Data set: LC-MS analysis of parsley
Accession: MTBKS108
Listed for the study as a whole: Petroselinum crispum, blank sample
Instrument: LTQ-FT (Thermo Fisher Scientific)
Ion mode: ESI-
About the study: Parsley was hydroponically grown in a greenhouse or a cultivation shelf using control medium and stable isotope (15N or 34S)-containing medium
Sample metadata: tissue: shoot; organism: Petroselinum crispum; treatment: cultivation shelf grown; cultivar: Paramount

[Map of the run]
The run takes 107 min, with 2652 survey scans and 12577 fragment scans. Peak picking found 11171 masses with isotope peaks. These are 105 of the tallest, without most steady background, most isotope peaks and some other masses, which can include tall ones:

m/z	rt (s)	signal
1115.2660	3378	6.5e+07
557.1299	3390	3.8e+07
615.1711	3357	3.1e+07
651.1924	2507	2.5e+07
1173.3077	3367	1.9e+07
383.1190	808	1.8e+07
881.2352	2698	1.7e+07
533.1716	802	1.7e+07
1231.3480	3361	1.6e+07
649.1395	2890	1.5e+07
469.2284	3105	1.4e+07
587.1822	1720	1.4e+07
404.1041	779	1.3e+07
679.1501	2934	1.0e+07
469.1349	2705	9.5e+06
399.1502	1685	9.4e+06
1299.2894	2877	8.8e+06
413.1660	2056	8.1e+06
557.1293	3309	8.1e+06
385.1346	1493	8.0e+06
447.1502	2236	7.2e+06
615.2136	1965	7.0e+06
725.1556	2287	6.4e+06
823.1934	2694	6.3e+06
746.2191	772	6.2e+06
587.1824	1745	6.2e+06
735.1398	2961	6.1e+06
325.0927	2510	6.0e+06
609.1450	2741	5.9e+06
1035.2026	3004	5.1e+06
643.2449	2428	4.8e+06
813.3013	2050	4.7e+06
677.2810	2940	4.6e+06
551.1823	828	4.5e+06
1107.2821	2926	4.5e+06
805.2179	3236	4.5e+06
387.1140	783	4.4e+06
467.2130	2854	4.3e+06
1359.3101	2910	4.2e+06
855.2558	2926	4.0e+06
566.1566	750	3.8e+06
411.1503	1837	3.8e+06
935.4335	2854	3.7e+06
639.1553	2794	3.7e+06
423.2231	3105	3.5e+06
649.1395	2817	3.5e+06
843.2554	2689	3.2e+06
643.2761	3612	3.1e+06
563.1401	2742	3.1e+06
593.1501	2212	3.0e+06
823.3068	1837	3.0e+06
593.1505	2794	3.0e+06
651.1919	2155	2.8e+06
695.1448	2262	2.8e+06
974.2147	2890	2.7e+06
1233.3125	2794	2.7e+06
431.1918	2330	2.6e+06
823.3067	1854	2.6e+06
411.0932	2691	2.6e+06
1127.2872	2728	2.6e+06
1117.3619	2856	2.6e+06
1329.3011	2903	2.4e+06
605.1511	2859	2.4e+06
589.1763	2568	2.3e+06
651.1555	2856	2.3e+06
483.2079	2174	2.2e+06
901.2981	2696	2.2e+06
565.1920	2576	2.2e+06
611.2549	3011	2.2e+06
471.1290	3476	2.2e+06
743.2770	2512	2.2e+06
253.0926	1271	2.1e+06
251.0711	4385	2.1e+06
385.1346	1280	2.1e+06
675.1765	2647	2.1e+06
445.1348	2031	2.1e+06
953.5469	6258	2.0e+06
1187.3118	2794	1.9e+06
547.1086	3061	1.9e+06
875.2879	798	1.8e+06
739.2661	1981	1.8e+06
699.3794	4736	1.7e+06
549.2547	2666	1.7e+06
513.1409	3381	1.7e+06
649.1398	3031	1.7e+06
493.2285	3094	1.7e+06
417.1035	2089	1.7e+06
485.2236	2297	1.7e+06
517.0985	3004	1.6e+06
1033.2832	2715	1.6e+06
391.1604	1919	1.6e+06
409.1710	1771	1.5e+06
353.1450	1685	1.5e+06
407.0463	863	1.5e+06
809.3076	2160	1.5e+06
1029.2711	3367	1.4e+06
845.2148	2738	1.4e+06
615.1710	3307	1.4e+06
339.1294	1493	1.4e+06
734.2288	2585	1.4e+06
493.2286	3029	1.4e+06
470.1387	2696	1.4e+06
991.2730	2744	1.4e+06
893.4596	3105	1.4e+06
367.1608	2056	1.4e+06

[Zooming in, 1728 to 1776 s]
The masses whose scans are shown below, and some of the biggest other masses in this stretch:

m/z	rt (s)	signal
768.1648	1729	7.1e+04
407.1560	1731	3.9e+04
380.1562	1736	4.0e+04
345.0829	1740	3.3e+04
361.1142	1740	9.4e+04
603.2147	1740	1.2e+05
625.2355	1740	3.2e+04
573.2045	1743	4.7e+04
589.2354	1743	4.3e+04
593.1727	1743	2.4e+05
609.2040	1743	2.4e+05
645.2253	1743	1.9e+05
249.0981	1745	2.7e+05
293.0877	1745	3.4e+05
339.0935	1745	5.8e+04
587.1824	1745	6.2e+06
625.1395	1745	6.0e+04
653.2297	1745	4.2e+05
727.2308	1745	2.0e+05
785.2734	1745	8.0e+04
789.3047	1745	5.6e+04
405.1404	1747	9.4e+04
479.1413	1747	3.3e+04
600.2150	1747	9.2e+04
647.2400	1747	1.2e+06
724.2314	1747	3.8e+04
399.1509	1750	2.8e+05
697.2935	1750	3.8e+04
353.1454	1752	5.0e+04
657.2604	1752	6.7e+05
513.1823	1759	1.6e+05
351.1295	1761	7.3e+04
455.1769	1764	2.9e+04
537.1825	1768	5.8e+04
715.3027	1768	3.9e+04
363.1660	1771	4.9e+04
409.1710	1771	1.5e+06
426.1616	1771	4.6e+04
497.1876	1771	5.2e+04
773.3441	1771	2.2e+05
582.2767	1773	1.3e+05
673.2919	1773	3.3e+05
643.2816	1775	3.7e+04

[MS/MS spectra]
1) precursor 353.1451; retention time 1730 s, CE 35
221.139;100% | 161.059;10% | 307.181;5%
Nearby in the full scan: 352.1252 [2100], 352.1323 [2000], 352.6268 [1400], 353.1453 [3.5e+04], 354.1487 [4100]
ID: Tentative composition C14H25O10-.
Annotated peaks:
- m/z 221.139 C10H21O5- loss of C4H4O5

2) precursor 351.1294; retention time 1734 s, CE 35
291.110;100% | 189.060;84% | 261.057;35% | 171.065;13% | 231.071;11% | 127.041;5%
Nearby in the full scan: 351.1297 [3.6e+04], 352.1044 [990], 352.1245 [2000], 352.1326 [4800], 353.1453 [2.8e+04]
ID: Tentative composition C14H23O10-.
Annotated peaks:
- m/z 291.110 C12H19O8- loss of C2H4O2
- m/z 231.071 C6H15O9- loss of C8H8O
- m/z 171.065 C8H11O4- loss of C6H12O6

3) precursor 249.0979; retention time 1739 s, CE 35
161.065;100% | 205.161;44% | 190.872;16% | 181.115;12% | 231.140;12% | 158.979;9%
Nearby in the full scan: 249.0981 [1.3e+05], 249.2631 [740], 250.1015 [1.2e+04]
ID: Tentative composition C10H17O7-.

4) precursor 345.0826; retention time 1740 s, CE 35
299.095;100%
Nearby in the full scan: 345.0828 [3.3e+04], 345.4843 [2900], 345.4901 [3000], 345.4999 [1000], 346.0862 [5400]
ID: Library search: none. Tentative formulas, best first: C18H18ClN2OS- 0.11.

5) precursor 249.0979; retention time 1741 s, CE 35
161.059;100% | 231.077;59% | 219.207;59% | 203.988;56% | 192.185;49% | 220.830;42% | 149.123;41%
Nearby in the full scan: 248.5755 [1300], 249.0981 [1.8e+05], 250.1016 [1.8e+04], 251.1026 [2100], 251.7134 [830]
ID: Tentative composition C10H17O7-. Some main peaks are unassigned, so the spectrum may be mixed.

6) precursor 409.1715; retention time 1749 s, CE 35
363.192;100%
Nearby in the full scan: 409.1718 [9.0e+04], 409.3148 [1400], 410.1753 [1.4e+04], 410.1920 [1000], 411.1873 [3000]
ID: Ion formula C17H29O11-; adduct and structure open. A better scan would help confirm this. Some main peaks are unassigned, so the spectrum may be mixed.

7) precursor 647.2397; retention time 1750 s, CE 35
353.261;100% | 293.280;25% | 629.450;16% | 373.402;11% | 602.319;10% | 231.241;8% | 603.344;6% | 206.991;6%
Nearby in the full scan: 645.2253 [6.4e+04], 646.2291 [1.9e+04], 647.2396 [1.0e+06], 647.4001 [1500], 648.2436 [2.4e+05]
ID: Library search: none. Tentative formulas, best first: C38H35N2O8- 0.15.

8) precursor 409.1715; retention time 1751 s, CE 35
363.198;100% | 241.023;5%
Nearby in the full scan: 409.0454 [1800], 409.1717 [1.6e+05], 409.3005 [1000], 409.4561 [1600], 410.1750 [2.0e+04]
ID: Ion formula C17H29O11-; adduct and structure open. A better scan would help confirm this. Some main peaks are unassigned, so the spectrum may be mixed.

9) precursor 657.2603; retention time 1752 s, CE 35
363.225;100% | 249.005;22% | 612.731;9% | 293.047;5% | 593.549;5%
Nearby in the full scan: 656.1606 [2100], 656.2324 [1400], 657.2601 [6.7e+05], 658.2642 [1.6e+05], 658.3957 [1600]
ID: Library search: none. Tentative formulas, best first: C40H37N2O7- 0.40.

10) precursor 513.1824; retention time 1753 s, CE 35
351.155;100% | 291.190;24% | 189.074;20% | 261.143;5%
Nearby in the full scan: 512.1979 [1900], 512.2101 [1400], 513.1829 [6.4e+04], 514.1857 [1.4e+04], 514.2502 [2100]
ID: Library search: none. Tentative formulas, best first: C28H28F3N2O2S- 0.58. If right, neutral C28H29F3N2O2S, [M-H]-.

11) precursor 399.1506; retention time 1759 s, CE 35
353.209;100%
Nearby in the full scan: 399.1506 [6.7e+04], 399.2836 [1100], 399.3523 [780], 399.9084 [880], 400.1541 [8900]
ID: Tentative composition C15H27O12-. Another ion of the same compound would help confirm this. Some main peaks are unassigned, so the spectrum may be mixed.

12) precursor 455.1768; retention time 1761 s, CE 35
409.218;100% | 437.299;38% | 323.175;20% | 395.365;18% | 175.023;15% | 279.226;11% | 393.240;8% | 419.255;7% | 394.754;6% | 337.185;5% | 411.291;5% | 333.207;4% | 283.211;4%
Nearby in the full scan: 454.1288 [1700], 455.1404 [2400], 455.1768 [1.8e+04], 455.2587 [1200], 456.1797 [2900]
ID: Tentative composition C18H31O13-. Another ion of the same compound would help confirm this. Some main peaks are unassigned, so the spectrum may be mixed.

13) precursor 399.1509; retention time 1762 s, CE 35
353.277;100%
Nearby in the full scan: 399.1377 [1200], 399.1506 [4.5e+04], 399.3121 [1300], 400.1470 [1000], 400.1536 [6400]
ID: Tentative composition C15H27O12-. Another ion of the same compound would help confirm this. Some main peaks are unassigned, so the spectrum may be mixed.

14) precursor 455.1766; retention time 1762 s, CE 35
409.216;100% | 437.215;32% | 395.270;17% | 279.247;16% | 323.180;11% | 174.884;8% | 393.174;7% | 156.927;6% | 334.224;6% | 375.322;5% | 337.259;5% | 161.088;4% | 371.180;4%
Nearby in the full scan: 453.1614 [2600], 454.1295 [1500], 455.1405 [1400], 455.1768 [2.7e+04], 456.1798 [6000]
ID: Tentative composition C18H31O13-. Another ion of the same compound would help confirm this. Some main peaks are unassigned, so the spectrum may be mixed.

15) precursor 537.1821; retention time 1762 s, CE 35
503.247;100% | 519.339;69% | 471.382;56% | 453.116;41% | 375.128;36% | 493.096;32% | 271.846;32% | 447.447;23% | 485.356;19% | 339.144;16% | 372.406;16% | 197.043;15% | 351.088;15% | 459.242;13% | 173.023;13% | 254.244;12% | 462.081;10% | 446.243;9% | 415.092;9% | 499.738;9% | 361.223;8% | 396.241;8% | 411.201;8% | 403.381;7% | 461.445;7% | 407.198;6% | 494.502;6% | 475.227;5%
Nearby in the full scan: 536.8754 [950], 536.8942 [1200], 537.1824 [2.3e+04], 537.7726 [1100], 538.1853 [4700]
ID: Tentative composition C22H33O15-. Some main peaks are unassigned, so the spectrum may be mixed.

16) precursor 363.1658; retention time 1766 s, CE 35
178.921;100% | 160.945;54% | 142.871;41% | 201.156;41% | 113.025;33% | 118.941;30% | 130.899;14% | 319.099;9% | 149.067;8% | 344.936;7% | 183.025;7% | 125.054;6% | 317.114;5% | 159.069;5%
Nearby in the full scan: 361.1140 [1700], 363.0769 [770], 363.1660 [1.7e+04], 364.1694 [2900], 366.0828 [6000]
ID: This mass peaks at the same time as that of scan 6, and the two masses fit one molecule, C16H28O9, as [M+HCOO]- there and [M-H]- here. The ion is then C16H27O9-.

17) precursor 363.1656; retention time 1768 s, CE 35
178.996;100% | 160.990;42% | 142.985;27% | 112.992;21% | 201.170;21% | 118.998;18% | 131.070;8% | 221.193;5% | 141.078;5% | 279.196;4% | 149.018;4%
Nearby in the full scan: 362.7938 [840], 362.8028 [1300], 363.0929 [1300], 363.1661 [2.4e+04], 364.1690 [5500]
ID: This mass peaks at the same time as that of scan 6, and together they fit one molecule, C16H28O9, as [M+HCOO]- there and [M-H]- here. So this ion is probably C16H27O9-.

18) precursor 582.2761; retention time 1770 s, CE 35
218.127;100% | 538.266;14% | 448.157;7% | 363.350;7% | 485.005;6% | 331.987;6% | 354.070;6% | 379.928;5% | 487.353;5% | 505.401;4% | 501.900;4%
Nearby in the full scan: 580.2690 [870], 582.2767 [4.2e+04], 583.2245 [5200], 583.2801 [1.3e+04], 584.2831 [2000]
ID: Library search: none. Tentative formulas, best first: C33H39F3N3OS- 0.45.

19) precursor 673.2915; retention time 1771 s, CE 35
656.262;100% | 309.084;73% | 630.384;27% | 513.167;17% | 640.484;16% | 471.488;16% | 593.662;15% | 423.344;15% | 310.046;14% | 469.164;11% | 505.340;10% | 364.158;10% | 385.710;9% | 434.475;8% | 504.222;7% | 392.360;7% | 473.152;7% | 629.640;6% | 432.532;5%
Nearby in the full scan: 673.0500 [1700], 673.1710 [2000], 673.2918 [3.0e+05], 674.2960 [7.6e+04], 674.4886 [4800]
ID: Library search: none. Tentative formulas, best first: C33H45N4O9S- 0.33.

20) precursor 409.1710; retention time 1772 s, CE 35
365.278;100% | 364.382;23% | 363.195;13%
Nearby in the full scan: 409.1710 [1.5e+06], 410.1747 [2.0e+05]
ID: Tentative composition C17H29O11-. A better scan would help confirm this. Some main peaks are unassigned, so the spectrum may be mixed.

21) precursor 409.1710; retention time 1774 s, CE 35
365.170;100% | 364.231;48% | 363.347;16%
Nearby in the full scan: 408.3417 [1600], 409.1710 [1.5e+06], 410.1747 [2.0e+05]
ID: Tentative composition C17H29O11-. A better scan would help confirm this. Some main peaks are unassigned, so the spectrum may be mixed.

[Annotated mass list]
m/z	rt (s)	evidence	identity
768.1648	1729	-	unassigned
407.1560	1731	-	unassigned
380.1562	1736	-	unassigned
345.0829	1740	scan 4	unassigned
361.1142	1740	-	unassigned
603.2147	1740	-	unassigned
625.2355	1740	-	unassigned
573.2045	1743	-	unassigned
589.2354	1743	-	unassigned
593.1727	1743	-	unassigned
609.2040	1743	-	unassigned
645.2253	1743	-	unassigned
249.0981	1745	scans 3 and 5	tentatively C10H17O7-
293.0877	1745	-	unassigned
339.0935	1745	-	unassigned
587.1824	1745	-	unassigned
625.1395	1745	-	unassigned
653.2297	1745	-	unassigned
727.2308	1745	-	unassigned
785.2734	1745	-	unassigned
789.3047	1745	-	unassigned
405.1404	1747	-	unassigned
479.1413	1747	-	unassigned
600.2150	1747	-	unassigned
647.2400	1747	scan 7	unassigned
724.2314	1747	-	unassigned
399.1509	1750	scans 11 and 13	tentatively C15H27O12- (the spectrum may be mixed)
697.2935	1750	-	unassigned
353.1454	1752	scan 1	tentatively C14H25O10-
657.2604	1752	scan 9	unassigned
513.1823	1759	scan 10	unassigned
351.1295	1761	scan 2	tentatively C14H23O10-
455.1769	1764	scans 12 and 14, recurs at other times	tentatively C18H31O13- (the spectrum may be mixed) (perhaps background, or a peak's tail)
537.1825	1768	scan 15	tentatively C22H33O15- (the spectrum may be mixed)
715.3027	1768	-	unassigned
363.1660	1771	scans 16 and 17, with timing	probably [M-H]- of the molecule that gives 409.1710 (C16H28O9)
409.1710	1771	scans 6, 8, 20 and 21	probably C17H29O11- (the spectrum may be mixed), which with 363.1660 and 426.1616 fits [M+HCOO]- of C16H28O9
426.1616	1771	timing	probably [M+NO3]- of the molecule that gives 409.1710 (C16H28O9)
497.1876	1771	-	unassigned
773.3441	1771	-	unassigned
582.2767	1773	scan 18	unassigned
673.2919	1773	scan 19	unassigned
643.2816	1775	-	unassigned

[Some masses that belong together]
- At 1771 s, 3 masses probably come from one molecule, C16H28O9: 409.1710 [M+HCOO]-, 363.1660 [M-H]- and 426.1616 [M+NO3]-.